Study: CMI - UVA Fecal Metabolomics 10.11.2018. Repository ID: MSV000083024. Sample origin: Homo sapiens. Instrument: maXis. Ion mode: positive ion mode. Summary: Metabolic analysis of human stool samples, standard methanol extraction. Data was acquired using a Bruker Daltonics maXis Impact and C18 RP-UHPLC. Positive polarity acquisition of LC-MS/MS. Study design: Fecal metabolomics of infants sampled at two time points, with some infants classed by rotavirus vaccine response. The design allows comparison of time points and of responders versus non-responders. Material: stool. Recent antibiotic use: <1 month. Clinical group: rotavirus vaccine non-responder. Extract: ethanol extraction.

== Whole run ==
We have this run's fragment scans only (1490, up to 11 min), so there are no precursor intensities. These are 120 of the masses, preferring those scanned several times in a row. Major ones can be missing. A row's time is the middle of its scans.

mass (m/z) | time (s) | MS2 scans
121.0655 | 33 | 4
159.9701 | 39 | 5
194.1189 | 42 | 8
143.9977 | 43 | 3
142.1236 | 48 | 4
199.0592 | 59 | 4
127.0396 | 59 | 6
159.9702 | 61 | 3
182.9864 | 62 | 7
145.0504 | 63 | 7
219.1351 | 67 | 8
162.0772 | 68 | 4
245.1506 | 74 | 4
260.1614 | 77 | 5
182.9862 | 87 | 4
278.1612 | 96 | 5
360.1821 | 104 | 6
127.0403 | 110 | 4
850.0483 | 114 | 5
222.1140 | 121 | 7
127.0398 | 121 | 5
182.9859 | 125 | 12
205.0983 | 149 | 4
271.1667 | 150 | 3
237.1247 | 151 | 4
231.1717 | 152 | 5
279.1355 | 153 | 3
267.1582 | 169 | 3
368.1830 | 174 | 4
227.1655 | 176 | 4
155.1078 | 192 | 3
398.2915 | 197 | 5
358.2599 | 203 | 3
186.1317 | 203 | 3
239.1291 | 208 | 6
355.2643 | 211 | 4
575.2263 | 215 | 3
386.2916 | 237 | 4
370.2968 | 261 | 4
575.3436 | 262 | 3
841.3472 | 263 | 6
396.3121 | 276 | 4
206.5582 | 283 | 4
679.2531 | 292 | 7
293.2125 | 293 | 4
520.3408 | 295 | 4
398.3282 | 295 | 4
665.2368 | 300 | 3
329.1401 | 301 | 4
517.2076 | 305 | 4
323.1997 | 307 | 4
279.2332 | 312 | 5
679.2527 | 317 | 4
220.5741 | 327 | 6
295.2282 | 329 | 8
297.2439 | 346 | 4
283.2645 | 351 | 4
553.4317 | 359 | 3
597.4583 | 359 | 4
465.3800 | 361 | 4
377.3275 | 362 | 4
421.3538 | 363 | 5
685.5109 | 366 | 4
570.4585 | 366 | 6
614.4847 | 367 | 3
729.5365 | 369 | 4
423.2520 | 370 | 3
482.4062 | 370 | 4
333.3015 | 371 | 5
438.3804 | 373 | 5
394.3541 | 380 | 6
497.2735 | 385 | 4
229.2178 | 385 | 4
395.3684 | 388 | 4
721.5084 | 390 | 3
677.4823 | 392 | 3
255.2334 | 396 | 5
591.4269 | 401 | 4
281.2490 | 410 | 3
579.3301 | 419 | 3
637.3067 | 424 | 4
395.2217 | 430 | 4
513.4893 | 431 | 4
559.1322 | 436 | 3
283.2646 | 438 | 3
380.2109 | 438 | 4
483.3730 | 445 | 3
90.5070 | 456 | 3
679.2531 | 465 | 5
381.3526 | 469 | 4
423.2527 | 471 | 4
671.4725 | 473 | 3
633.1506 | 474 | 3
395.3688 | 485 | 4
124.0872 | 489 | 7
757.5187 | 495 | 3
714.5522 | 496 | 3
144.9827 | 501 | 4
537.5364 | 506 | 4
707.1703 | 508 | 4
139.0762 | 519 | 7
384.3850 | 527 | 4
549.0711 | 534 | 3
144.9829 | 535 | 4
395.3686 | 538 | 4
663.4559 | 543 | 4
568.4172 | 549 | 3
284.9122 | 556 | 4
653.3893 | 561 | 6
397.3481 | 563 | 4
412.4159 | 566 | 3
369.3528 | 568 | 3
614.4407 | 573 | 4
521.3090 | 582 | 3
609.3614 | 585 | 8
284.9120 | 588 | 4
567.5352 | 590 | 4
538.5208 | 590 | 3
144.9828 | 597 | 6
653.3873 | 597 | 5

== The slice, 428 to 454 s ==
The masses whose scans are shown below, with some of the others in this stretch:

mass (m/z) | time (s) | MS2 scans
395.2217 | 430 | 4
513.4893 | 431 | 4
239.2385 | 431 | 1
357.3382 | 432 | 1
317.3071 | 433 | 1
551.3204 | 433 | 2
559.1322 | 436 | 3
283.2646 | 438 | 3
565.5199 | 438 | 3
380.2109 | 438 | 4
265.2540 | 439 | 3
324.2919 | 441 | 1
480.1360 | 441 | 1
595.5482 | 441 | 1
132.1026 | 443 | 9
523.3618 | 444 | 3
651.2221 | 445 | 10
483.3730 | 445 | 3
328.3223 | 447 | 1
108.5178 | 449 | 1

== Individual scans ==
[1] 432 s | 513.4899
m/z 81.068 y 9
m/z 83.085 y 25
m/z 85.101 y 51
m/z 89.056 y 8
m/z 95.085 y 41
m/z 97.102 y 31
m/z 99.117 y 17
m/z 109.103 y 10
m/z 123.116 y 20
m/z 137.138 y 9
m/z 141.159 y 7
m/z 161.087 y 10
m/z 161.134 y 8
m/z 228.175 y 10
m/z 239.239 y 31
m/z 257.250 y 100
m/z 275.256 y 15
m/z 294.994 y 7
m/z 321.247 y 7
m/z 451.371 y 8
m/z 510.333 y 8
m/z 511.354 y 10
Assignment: Ion formula C32H65O4+; adduct and structure open. This scan alone may not settle the call.
Peaks: 83.085 C6H11+; 85.101 C6H13+; 95.085 C7H11+; 97.102 C7H13+; 99.117 C7H15+; 109.103 C8H13+; 239.239 C16H31O+; 257.250 C16H33O2+

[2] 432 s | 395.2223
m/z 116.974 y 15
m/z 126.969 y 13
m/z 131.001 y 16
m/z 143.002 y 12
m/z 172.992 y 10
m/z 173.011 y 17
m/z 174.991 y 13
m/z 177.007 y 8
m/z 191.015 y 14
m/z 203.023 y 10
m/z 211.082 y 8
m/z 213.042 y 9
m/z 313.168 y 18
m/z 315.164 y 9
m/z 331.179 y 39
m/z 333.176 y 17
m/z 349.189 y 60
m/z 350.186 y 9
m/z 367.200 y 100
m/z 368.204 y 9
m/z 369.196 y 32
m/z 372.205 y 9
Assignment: Likely iron adduct ion: FeC17H38N3O2Na+.

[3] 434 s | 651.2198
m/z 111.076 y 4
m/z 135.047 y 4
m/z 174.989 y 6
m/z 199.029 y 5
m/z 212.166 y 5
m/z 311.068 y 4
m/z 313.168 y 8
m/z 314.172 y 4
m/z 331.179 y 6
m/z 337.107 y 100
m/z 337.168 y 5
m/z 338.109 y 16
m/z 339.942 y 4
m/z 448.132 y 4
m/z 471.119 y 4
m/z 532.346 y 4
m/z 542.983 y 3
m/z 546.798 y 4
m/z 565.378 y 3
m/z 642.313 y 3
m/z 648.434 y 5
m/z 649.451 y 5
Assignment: Ion formula C36H36NaO10+; adduct and structure open. This scan alone may not settle the call.
Peaks: 311.068 C19H12NaO3+; 337.168 C18H25O6+; 471.119 C29H20NaO5+

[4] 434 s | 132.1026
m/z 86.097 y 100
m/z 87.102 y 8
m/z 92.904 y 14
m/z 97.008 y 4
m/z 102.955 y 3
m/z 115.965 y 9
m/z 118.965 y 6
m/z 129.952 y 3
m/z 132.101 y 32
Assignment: Likely formula C6H13NO2 ([M+H]+, ion C6H14NO2+). Class: Carboxylic acids and derivatives. This scan alone may not settle the call.
Possible structures for C6H13NO2 [M+H]+ (probability): Leucine, CC(C)CC(N)C(=O)O: 0.47; Isoleucine, CCC(C)C(N)C(=O)O: 0.06; something else: 0.47
Peaks: 86.097 C5H12N+

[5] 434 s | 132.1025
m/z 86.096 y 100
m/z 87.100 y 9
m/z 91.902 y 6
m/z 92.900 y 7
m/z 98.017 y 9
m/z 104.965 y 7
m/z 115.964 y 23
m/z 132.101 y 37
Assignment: [M+H]+ of C6H13NO2; a weak lead is Leucine, CC(C)CC(N)C(=O)O or something close to it. Class: Carboxylic acids and derivatives.
Peaks: 86.096 C5H12N+; 132.101 precursor

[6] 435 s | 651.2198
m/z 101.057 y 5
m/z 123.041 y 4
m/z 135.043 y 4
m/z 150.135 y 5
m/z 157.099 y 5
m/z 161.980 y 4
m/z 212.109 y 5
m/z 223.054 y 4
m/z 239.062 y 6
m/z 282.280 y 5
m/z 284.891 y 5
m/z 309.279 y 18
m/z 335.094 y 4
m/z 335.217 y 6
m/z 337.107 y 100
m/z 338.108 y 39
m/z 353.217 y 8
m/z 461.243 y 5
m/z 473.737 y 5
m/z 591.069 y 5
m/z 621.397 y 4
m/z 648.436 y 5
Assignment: Ion formula C36H36NaO10+; adduct and structure open. This scan alone may not settle the call.
Peaks: 135.043 C6H8NaO2+

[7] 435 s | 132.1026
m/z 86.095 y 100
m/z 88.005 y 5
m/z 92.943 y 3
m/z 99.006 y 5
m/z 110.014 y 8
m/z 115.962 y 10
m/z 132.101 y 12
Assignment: Ion formula C6H14NO2+; adduct and structure open. This scan alone may not settle the call.

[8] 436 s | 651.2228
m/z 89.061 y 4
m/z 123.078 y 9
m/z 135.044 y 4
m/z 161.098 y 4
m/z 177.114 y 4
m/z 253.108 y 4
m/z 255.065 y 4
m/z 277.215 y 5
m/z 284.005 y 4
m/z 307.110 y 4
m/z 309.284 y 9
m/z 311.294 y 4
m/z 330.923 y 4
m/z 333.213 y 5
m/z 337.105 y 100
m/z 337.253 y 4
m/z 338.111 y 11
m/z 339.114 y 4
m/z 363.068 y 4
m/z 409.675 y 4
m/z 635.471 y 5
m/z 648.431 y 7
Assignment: Tentative composition C36H36NaO10+.
Peaks: 123.078 C6H12NaO+; 253.108 C13H17O5+; 337.105 C18H18NaO5+

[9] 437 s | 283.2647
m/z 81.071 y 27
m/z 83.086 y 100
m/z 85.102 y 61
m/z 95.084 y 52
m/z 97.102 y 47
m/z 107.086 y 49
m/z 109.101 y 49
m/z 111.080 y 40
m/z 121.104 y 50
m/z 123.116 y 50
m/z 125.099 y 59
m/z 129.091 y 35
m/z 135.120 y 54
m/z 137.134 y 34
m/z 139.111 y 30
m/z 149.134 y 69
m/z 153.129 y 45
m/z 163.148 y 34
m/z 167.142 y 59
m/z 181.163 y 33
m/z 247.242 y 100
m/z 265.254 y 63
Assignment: Ion formula C18H35O2+; adduct and structure open. May be an in-source fragment.

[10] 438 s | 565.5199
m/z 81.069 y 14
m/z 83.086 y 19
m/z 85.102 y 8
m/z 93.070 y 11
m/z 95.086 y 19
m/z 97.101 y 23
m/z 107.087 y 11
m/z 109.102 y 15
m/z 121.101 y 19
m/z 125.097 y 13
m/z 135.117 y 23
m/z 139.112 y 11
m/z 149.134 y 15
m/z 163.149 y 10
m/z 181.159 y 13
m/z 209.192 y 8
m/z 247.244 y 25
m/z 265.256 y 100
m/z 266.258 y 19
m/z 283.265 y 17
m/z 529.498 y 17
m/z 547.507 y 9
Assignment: Ion formula C36H69O4+; adduct and structure open.
Peaks: 83.086 C6H11+; 85.102 C6H13+; 93.070 C7H9+; 95.086 C7H11+; 97.101 C7H13+; 107.087 C8H11+; 109.102 C8H13+; 121.101 C9H13+; 125.097 C8H13O+; 135.117 C10H15+; 139.112 C9H15O+; 149.134 C11H17+; 163.149 C12H19+; 181.159 C12H21O+; 209.192 C14H25O+; 247.244 C18H31+; 283.265 C18H35O2+; 529.498 C36H65O2+

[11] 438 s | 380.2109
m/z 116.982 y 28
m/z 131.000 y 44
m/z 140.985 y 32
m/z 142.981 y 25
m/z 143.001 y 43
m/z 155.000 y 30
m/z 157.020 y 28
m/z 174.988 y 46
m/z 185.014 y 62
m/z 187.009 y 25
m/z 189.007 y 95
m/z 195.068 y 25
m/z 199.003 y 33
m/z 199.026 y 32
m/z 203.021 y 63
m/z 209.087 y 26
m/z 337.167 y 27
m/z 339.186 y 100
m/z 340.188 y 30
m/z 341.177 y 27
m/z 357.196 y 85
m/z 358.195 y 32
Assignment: Likely metal adduct ion.

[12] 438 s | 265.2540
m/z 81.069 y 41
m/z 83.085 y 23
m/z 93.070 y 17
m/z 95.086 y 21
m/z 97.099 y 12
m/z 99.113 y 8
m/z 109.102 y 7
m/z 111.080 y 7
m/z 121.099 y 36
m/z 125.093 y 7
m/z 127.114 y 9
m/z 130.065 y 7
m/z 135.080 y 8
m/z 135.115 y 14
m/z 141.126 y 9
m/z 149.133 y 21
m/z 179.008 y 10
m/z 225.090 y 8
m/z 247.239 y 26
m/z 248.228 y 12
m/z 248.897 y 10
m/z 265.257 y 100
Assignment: Neutral losses: NH3 to 248.228. Low-mass fragments fit 149.133 C11H17+, 109.102 C8H13+, 95.086 C7H11+, 93.070 C7H9+, 83.085 C6H11+. Formula: undetermined. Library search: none.

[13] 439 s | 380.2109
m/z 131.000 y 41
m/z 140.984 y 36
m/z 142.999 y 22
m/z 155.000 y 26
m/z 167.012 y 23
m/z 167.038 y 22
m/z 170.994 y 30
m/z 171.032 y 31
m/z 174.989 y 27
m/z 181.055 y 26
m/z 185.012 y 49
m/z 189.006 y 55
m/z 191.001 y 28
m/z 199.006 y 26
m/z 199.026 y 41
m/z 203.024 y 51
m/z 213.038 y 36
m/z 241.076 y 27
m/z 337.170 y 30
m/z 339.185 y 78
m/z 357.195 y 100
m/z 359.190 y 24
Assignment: Likely metal adduct ion.

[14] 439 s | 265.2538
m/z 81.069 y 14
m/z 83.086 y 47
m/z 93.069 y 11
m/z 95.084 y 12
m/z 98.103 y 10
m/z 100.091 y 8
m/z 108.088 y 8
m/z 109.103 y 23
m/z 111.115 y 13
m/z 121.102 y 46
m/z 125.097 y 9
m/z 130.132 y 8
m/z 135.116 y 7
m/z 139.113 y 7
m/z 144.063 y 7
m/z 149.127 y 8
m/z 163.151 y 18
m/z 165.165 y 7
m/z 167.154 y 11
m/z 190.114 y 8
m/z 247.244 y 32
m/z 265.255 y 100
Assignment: Ion formula C18H33O+; adduct and structure open. May be an in-source fragment.

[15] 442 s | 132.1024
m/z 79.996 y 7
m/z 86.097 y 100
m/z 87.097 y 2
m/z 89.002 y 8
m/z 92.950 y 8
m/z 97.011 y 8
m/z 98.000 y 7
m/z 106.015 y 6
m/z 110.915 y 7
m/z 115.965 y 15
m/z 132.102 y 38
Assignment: [M+H]+ of C6H13NO2; a weak lead is Leucine, CC(C)CC(N)C(=O)O or something close to it. Class: Carboxylic acids and derivatives.
Peaks: 86.097 C5H12N+; 132.102 precursor

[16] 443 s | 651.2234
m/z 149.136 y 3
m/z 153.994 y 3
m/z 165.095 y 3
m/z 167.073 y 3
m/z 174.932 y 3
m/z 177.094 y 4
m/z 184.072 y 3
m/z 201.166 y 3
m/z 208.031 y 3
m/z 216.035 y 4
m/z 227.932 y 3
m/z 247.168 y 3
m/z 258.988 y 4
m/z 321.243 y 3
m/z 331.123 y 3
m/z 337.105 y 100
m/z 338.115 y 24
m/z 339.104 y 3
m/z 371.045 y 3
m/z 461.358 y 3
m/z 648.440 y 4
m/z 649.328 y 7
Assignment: Tentative composition C36H36NaO10+.
Peaks: 337.105 C18H18NaO5+

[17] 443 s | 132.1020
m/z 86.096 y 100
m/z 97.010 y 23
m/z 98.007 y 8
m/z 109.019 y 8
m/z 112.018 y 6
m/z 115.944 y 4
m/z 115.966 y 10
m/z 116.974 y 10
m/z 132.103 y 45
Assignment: [M+H]+ of C6H13NO2; a weak lead is Leucine, CC(C)CC(N)C(=O)O or something close to it. Class: Carboxylic acids and derivatives.
Peaks: 86.096 C5H12N+; 132.103 precursor

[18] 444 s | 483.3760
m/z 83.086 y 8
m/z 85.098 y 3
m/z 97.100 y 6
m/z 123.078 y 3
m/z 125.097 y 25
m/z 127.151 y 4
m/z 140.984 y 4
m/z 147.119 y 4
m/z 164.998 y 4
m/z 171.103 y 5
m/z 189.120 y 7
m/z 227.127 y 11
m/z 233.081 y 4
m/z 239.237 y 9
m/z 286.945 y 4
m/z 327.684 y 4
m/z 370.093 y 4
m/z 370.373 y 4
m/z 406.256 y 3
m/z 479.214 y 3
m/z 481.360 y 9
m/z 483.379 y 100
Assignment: Low-mass fragments fit 171.103 C9H15O3+, 83.086 C6H11+. Formula: undetermined. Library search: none.

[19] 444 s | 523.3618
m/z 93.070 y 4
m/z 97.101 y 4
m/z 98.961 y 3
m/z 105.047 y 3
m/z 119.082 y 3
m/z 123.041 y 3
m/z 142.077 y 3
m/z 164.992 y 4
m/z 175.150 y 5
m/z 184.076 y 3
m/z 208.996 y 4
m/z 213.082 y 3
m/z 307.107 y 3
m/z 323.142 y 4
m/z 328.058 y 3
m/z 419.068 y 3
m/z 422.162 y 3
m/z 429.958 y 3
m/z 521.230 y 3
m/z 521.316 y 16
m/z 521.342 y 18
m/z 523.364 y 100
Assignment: Tentative composition C28H52NaO7+. This scan alone may not settle the call.

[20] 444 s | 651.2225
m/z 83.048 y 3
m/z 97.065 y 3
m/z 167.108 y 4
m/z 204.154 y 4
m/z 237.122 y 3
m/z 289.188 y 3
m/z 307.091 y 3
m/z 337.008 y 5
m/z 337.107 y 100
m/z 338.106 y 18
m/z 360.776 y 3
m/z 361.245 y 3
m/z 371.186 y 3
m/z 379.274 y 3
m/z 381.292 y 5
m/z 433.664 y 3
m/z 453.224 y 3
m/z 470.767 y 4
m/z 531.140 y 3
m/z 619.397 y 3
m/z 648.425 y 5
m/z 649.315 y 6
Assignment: Tentative composition C36H36NaO10+.

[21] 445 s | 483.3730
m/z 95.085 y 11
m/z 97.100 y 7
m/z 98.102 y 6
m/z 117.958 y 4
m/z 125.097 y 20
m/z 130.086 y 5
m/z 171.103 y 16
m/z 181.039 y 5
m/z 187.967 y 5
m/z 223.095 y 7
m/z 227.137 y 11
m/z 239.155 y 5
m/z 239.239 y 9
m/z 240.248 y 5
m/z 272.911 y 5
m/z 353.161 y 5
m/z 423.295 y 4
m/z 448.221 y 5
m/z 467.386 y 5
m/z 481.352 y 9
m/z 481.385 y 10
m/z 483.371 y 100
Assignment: Low-mass fragments fit 171.103 C9H15O3+. Formula: undetermined. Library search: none.

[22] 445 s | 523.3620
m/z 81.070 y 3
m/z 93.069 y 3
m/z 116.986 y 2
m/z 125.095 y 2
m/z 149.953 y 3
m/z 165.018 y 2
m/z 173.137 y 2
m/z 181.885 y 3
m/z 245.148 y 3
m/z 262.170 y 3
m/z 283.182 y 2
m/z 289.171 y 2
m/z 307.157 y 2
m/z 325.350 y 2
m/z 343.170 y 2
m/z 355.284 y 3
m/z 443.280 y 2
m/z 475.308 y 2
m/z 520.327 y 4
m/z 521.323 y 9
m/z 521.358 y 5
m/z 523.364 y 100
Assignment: Tentative composition C28H52NaO7+. This scan alone may not settle the call.

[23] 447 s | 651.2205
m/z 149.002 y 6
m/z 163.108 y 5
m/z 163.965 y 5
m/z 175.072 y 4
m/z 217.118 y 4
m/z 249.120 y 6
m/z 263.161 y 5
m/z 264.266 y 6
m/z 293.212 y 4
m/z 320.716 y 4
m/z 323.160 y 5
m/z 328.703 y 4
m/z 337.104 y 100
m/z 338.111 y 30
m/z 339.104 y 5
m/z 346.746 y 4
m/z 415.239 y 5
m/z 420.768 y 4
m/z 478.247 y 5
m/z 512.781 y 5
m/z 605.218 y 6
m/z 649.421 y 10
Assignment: Ion formula C36H36NaO10+; adduct and structure open. This scan alone may not settle the call.
Peaks: 263.161 C14H24NaO3+; 605.218 C35H34NaO8+

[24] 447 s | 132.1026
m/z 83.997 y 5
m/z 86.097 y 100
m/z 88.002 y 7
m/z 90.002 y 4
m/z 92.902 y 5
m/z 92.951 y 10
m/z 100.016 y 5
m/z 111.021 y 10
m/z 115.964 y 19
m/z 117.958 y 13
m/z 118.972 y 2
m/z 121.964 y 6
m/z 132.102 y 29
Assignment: Likely formula C6H13NO2 ([M+H]+, ion C6H14NO2+). Class: Carboxylic acids and derivatives. This scan alone may not settle the call.
Possible structures for C6H13NO2 [M+H]+ (probability): Leucine, CC(C)CC(N)C(=O)O: 0.12; Isoleucine, CCC(C)C(N)C(=O)O: 0.06; Norleucine, CCCCC(N)C(=O)O: 0.04; something else: 0.78
Peaks: 86.097 C5H12N+; 132.102 precursor

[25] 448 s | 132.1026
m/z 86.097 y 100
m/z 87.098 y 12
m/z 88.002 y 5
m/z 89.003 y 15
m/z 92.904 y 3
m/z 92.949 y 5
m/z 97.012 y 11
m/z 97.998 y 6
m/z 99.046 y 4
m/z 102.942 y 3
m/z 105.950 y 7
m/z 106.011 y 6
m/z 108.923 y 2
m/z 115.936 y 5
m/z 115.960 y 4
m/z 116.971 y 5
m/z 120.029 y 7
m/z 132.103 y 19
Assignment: Likely formula C6H13NO2 ([M+H]+, ion C6H14NO2+). Class: Carboxylic acids and derivatives. This scan alone may not settle the call.
Possible structures for C6H13NO2 [M+H]+ (probability): Leucine, CC(C)CC(N)C(=O)O: 0.47; Isoleucine, CCC(C)C(N)C(=O)O: 0.06; something else: 0.47
Peaks: 86.097 C5H12N+; 132.103 precursor

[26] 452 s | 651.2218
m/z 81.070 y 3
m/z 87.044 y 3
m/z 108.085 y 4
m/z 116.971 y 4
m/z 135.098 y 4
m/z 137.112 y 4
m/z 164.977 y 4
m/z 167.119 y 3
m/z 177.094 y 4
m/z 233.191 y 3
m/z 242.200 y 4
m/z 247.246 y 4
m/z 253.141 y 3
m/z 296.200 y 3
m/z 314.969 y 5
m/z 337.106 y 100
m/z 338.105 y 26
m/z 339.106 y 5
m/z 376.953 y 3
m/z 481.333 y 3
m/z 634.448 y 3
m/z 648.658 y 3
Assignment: Tentative composition C36H36NaO10+.
Peaks: 337.106 C18H18NaO5+

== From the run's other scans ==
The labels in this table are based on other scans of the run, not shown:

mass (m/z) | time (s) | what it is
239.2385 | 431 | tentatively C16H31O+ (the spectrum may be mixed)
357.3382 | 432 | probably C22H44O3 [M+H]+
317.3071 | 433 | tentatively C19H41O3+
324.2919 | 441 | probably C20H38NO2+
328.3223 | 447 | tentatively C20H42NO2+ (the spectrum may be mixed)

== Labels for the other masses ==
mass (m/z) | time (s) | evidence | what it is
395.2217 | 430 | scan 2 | probably an iron adduct ion
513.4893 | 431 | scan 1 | probably C32H65O4+
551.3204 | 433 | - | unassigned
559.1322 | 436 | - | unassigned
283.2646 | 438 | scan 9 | probably C18H35O2+
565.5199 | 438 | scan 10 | C36H69O4+
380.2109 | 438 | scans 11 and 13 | probably a metal adduct ion
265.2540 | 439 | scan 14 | probably C18H33O+
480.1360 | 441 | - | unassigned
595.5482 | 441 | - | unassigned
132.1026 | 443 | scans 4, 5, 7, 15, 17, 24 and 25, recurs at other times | tentatively Leucine or an isomer, C6H13NO2 [M+H]+ (perhaps background, or a peak's tail)
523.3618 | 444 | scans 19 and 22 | tentatively C28H52NaO7+
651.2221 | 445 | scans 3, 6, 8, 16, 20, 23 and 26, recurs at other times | probably C36H36NaO10+ (perhaps background, or a peak's tail)
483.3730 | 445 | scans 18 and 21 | unassigned
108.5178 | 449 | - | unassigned